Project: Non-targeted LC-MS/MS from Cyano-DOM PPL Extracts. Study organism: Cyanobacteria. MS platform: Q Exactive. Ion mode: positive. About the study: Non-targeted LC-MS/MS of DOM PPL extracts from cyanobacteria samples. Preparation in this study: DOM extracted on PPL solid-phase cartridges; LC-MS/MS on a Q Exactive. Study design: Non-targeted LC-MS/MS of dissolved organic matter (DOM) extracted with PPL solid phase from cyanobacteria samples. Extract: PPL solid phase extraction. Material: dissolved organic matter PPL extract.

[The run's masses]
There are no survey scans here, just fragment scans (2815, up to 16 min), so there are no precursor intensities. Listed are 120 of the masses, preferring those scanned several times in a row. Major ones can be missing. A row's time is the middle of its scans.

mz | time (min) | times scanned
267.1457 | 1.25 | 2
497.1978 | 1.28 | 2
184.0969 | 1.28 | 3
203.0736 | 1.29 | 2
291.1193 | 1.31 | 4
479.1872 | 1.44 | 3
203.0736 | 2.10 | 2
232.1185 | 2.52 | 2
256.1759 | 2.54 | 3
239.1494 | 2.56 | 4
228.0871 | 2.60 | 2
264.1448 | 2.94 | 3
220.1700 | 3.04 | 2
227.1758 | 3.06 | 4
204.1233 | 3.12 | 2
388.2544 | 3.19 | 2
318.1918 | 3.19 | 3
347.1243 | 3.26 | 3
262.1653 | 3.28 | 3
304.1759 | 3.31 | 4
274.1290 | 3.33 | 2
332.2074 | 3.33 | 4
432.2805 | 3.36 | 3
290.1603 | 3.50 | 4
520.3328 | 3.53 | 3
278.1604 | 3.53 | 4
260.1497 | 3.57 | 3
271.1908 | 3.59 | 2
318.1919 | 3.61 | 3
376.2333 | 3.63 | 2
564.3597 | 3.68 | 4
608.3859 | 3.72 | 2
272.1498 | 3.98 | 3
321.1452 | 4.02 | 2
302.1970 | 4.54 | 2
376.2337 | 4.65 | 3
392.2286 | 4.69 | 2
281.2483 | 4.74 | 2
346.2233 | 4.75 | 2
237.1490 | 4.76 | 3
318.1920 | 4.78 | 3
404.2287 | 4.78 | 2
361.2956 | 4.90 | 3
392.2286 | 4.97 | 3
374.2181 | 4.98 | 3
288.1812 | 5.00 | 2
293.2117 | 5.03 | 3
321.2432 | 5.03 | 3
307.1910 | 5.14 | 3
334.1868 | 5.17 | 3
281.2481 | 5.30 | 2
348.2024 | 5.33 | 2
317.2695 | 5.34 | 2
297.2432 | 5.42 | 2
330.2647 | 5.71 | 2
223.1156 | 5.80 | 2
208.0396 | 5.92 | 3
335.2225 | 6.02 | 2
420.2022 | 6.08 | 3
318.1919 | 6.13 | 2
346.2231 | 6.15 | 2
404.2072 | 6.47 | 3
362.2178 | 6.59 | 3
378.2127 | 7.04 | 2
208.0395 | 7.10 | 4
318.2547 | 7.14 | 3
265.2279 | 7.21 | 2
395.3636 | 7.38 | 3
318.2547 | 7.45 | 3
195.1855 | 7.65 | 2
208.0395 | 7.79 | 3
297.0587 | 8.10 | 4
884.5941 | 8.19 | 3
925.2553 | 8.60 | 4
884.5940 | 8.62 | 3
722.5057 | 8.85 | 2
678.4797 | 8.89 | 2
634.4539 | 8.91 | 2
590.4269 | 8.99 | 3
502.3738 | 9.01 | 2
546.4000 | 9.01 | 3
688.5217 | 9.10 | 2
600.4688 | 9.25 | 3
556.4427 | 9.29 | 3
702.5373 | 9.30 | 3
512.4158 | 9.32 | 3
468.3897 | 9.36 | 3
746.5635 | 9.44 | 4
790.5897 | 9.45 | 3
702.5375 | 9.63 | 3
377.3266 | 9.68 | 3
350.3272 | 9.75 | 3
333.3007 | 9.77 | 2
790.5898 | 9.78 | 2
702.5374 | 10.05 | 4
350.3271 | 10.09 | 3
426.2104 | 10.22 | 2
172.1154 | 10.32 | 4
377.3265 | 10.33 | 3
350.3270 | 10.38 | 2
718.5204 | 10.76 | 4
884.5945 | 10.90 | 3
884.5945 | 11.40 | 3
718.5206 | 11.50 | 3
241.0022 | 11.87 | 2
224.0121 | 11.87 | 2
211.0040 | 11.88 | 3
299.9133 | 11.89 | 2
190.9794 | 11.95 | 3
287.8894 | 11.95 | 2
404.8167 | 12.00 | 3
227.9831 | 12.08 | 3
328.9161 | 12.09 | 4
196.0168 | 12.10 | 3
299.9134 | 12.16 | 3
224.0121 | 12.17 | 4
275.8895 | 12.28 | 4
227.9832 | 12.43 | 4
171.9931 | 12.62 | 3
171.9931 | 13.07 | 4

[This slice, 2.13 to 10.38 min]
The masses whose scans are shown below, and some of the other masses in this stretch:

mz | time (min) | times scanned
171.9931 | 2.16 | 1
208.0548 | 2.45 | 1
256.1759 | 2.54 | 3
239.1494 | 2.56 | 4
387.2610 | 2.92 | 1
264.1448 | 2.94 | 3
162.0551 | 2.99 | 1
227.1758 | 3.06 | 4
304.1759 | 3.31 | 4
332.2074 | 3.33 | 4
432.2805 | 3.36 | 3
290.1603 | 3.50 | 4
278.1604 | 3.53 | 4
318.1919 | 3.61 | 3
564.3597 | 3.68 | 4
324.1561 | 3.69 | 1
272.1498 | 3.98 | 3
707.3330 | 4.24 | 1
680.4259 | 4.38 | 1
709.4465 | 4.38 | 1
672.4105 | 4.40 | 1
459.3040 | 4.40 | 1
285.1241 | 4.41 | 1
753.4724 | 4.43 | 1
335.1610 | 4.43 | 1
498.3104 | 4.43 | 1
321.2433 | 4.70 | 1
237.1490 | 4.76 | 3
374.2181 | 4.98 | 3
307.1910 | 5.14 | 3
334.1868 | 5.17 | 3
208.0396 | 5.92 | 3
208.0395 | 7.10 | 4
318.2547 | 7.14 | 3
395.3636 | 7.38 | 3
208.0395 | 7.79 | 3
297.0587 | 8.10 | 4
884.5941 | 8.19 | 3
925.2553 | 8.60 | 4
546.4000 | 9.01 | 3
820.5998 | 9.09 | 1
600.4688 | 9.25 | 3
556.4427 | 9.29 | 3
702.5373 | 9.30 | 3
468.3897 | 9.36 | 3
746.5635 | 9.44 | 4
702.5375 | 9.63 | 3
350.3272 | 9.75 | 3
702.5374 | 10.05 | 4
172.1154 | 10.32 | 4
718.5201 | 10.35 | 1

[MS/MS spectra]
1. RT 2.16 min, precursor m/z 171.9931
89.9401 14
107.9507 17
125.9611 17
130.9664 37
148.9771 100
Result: Likely inorganic or metal-containing ion.

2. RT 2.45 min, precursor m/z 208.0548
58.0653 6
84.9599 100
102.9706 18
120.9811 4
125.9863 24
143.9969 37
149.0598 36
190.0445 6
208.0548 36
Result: Reads as calcium adduct ion (CaC5H16N2O2S+).

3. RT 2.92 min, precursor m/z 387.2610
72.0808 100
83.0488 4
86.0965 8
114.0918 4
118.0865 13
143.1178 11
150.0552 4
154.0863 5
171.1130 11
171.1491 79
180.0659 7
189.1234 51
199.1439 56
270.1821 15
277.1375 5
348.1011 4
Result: Ion C18H35N4O5+, likely [M+H]+ of C18H34N4O5; structure open. Likely class: Polypeptides.
Chance of each structure for C18H34N4O5 [M+H]+: CC(NC(=O)C(NC(=O)C(NC(=O)C(N)C(C)C)C(C)C)C(C)C)C(=O)O (in silico): 0.14; not listed: 0.86
Peak formulas, by exact mass: 72.0808 C4H10N+; 83.0488 C5H7O+; 86.0965 C5H12N+; 114.0918 C6H12NO+; 118.0865 C5H12NO2+; 143.1178 C7H15N2O+; 150.0552 C8H8NO2+; 154.0863 C8H12NO2+; 171.1130 C8H15N2O2+; 171.1491 C9H19N2O+; 180.0659 C9H10NO3+; 189.1234 C8H17N2O3+; 199.1439 C10H19N2O2+; 270.1821 C13H24N3O3+

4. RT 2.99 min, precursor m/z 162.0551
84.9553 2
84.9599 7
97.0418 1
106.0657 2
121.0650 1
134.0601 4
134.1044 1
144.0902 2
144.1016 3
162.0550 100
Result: Ion C9H8NO2+, likely [M+H]+ of C9H7NO2; structure open.

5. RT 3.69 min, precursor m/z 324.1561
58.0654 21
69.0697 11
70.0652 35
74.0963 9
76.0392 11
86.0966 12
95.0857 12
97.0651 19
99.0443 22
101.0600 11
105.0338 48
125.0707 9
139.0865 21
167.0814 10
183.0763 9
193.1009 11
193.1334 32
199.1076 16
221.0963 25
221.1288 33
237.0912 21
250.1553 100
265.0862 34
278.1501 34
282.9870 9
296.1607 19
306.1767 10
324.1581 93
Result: Neutral losses: CO to 296.1607, CH2O2 to 278.1501, C2H2O3 to 250.1553. Formula candidates: C15H22N3O5+, score 0.79. If right, neutral C15H21N3O5, [M+H]+. Assuming C15H22N3O5+: fragment formulas: 296.1607 C14H22N3O4+, 278.1501 C14H20N3O3+, 250.1553 C13H20N3O2+, 221.1288 C12H17N2O2+, 199.1076 C9H15N2O3+, 193.1334 C11H17N2O+, 183.0763 C8H11N2O3+, 167.0814 C8H11N2O2+, 139.0865 C7H11N2O+, 125.0707 C6H9N2O+, 105.0338 C7H5O+, 101.0600 C5H9O2+, 99.0443 C5H7O2+, 97.0651 C6H9O+, 95.0857 C7H11+, 86.0966 C5H12N+, 76.0392 C2H6NO2+, 74.0963 C4H12N+, 70.0652 C4H8N+, 69.0697 C5H9+, 58.0654 C3H8N+. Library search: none.

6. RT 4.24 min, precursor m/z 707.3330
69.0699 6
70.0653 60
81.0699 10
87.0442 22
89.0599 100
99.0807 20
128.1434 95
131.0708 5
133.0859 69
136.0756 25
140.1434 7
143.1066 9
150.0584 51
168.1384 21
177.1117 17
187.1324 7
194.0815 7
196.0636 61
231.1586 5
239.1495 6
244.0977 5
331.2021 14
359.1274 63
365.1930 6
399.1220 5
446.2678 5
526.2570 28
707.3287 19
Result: Ion C34H51N4O10S+, likely [M+H]+ of C34H50N4O10S; structure open. Likely class: Peptidomimetics.
Chance of each structure for C34H50N4O10S [M+H]+: CCCCCCCC(N)C(O)C(=O)NC(Cc1ccc(O)cc1)C(=O)N(C)C(CCS(C)(=O)=O)C(=O)NC(Cc1ccc(O)cc1)C(=O)O (in silico): 0.21; not listed: 0.79
Peak formulas, by exact mass: 69.0699 C5H9+; 70.0653 C4H8N+; 81.0699 C6H9+; 87.0442 C4H7O2+; 99.0807 C6H11O+; 128.1434 C8H18N+; 131.0708 C6H11O3+; 136.0756 C8H10NO+; 140.1434 C9H18N+; 143.1066 C8H15O2+; 150.0584 C5H12NO2S+; 168.1384 C10H18NO+; 187.1324 C10H19O3+; 194.0815 C10H12NO3+; 196.0636 C6H14NO4S+; 231.1586 C12H23O4+; 331.2021 C19H27N2O3+; 399.1220 C17H23N2O7S+; 707.3287 precursor

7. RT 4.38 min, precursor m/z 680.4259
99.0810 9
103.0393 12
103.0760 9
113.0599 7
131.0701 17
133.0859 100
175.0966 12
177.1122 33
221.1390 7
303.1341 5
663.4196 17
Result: Low-mass fragments fit 113.0599 C6H9O2+, 103.0760 C5H11O2+, 103.0393 C4H7O3+, 99.0810 C6H11O+. No confident formula. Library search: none.

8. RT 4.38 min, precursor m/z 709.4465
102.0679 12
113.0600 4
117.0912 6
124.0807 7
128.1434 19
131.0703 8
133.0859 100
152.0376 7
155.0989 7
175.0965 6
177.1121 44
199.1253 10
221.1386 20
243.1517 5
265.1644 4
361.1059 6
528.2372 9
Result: Low-mass fragments fit 128.1434 C8H18N+, 117.0912 C6H13O2+. No confident formula. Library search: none.

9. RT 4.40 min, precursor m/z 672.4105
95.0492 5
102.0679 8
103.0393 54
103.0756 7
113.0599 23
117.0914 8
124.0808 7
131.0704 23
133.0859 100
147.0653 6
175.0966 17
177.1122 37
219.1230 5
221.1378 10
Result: Low-mass fragments fit 117.0914 C6H13O2+, 113.0599 C6H9O2+, 103.0756 C5H11O2+, 103.0393 C4H7O3+. Formula candidates: C31H63NO12P+, score 0.31; C38H58NO9+, score 0.26. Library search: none.

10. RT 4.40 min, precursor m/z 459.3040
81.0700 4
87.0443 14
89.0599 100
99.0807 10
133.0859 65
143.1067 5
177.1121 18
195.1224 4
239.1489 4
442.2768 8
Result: Low-mass fragments fit 99.0807 C6H11O+, 89.0599 C4H9O2+, 87.0443 C4H7O2+. Commonly read as 89.0599 (polyethylene glycol unit), though other structures fit. No confident formula. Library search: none.

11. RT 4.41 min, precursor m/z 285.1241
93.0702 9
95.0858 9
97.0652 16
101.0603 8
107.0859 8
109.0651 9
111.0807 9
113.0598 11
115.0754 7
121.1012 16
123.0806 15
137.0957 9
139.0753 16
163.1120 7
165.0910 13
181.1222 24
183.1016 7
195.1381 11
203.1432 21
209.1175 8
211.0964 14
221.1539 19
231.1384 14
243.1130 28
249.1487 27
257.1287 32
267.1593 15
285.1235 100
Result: Composition C16H17N2O3+; not identified further. This scan alone may not settle the call.
Peak formulas, by exact mass: 93.0702 C7H9+; 95.0858 C7H11+; 97.0652 C6H9O+; 101.0603 C5H9O2+; 107.0859 C8H11+; 109.0651 C7H9O+; 111.0807 C7H11O+; 113.0598 C6H9O2+; 115.0754 C6H11O2+; 121.1012 C9H13+; 123.0806 C8H11O+; 137.0957 C9H13O+; 139.0753 C8H11O2+; 165.0910 C10H13O2+; 243.1130 C14H15N2O2+; 257.1287 C15H17N2O2+; 285.1235 precursor

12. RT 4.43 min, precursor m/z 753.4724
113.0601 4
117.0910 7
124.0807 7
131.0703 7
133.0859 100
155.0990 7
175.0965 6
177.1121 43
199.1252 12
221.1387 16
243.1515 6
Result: Formula candidates: C41H70O10P+, score 0.58. If right, neutral C41H69O10P, [M+H]+. Assuming C41H70O10P+: peaks explained: 175.0965 C8H15O4+, 131.0703 C6H11O3+, 117.0910 C6H13O2+, 113.0601 C6H9O2+. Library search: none.

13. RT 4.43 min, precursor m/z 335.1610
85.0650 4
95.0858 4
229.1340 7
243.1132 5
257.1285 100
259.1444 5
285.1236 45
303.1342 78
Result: Ion C17H23N2O5+, likely [M+H]+ of C17H22N2O5; structure open.
Peak formulas, by exact mass: 85.0650 C5H9O+; 95.0858 C7H11+; 229.1340 C14H17N2O+; 243.1132 C14H15N2O2+; 257.1285 C15H17N2O2+; 259.1444 C15H19N2O2+; 285.1236 C16H17N2O3+; 303.1342 C16H19N2O4+

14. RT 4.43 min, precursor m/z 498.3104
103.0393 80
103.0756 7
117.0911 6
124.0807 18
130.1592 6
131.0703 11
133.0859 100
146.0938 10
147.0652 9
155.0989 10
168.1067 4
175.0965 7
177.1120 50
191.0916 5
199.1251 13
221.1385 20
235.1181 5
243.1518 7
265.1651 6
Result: Low-mass fragments fit 130.1592 C8H20N+, 103.0756 C5H11O2+, 103.0393 C4H7O3+. No confident formula. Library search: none.

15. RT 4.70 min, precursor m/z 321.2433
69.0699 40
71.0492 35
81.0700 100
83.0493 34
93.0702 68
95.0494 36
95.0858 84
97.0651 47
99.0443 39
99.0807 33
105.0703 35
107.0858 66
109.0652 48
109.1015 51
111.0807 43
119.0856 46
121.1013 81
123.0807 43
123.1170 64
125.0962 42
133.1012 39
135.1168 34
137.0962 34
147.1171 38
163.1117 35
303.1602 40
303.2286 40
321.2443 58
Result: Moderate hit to 5-(1,2,4a,5-tetramethyl-7-oxo-3,4,8,8a-tetrahydro-2H-naphthalen-1-yl)-3-methylpentanoic acid, CC1=CC(=O)CC2C1(C)CCC(C)C2(C)CCC(C)CC(=O)O; C20H32O3 as [M+H]+. The formula is firmer than the structure. (Lipids and lipid-like molecules > Prenol lipids).
Peak formulas, by exact mass: 69.0699 C5H9+; 71.0492 C4H7O+; 81.0700 C6H9+; 83.0493 C5H7O+; 93.0702 C7H9+; 95.0494 C6H7O+; 95.0858 C7H11+; 97.0651 C6H9O+; 105.0703 C8H9+; 107.0858 C8H11+; 109.0652 C7H9O+; 109.1015 C8H13+; 111.0807 C7H11O+; 119.0856 C9H11+; 121.1013 C9H13+; 123.0807 C8H11O+; 123.1170 C9H15+; 133.1012 C10H13+; 135.1168 C10H15+; 137.0962 C9H13O+; 147.1171 C11H15+; 163.1117 C11H15O+; 321.2443 precursor

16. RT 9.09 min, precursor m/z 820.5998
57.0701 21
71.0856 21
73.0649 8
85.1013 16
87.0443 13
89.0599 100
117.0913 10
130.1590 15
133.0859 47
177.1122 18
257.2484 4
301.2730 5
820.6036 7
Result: Ion C40H86NO15+, likely [M+NH4]+ of C40H82O15; structure open.
Peak formulas, by exact mass: 57.0701 C4H9+; 71.0856 C5H11+; 73.0649 C4H9O+; 85.1013 C6H13+; 87.0443 C4H7O2+; 89.0599 C4H9O2+; 117.0913 C6H13O2+; 133.0859 C6H13O3+; 177.1122 C8H17O4+; 257.2484 C16H33O2+; 301.2730 C18H37O3+; 820.6036 precursor

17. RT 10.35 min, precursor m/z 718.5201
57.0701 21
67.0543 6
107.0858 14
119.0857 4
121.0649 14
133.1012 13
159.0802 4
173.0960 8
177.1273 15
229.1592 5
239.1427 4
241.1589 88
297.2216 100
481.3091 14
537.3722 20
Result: Ion C49H68NO3+, likely [M+NH4]+ of C49H64O3; structure open.
Chance of each structure for C49H64O3 [M+NH4]+: Cc1cc(C(C)(C)C)c(O)c(C2(c3cc(C)cc(C4(c5cc(C)cc(C(C)(C)C)c5O)CCC5C6CCC(C6)C54)c3O)CCC3C4CCC(C4)C32)c1: 0.07; Cc1cc(C2CC3CC2C2C(c4cc(C)cc(C(C)(C)C)c4O)CCC32)c(O)c(C2CCC3C4CC(c5cc(C)cc(C(C)(C)C)c5O)C(C4)C23)c1: 0.05; Cc1cc(C2CC3C4CC(c5cc(C)cc(C(C)(C)C)c5O)C(C4)C3C2)c(O)c(C2CC3CC2C2CC(c4cc(C)cc(C(C)(C)C)c4O)CC32)c1: 0.04; not listed: 0.84
Peak formulas, by exact mass: 57.0701 C4H9+; 67.0543 C5H7+; 107.0858 C8H11+; 119.0857 C9H11+; 121.0649 C8H9O+; 133.1012 C10H13+; 159.0802 C11H11O+; 173.0960 C12H13O+; 177.1273 C12H17O+; 229.1592 C16H21O+; 239.1427 C17H19O+; 241.1589 C17H21O+; 297.2216 C21H29O+; 481.3091 C34H41O2+; 537.3722 C38H49O2+

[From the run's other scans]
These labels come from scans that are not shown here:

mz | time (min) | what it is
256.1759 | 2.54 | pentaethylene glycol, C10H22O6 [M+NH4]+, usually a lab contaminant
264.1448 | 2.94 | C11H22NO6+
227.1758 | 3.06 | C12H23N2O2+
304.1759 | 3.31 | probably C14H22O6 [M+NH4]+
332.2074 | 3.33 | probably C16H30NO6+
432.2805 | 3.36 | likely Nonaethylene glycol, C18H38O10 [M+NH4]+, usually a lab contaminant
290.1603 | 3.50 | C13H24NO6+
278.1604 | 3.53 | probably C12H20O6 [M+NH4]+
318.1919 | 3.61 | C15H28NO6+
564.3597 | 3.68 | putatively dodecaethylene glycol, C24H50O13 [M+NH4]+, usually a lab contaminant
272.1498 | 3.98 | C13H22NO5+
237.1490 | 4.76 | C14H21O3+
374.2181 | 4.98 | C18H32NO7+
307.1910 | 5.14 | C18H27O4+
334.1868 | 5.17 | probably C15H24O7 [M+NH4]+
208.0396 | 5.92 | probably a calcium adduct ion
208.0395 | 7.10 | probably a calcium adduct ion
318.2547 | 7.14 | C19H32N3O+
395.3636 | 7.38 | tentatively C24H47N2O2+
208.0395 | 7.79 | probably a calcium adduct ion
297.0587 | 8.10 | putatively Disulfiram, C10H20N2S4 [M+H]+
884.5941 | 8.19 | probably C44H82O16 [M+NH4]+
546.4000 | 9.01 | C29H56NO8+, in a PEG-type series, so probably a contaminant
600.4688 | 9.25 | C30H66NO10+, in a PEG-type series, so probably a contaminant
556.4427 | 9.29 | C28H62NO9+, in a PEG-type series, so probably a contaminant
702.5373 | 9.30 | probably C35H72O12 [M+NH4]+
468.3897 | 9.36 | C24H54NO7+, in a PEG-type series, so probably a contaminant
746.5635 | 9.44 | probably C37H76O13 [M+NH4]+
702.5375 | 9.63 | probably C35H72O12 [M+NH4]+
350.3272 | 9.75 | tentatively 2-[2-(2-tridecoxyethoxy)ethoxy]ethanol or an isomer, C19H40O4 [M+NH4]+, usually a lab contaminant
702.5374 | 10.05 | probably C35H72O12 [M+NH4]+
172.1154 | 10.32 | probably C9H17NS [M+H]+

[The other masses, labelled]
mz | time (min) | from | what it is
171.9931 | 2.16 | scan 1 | probably an inorganic or metal-containing ion
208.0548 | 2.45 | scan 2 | probably a calcium adduct ion
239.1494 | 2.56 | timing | probably [M+H]+ of the molecule that gives 256.1759 (pentaethylene glycol), usually a lab contaminant
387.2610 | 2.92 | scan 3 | probably C18H34N4O5 [M+H]+
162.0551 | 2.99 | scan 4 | probably C9H7NO2 [M+H]+
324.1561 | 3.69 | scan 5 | unknown
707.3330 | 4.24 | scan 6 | probably C34H50N4O10S [M+H]+
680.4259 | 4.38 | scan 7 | unknown
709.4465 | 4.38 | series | likely an ethoxylated polymer, one of a series 44.026 Da apart in neutral mass
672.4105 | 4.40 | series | likely an ethoxylated polymer, one of a series 44.026 Da apart in neutral mass
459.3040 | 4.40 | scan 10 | unknown
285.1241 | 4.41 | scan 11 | probably C16H17N2O3+
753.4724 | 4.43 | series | likely an ethoxylated polymer, one of a series 44.026 Da apart in neutral mass
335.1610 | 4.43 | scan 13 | probably C17H22N2O5 [M+H]+
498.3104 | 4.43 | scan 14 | unknown
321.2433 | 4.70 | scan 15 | tentatively 5-(1,2,4a,5-tetramethyl-7-oxo-3,4,8,8a-tetrahydro-2H-naphthalen-1-yl)-3-methylpentanoic acid or an isomer, C20H32O3 [M+H]+
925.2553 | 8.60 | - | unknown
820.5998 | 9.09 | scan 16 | probably C40H82O15 [M+NH4]+
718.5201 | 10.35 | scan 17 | probably C49H64O3 [M+NH4]+

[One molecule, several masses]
- At 2.54 min, 2 masses probably come from one molecule, pentaethylene glycol (C10H22O6), usually a lab contaminant: 256.1759 [M+NH4]+ and 239.1494 [M+H]+.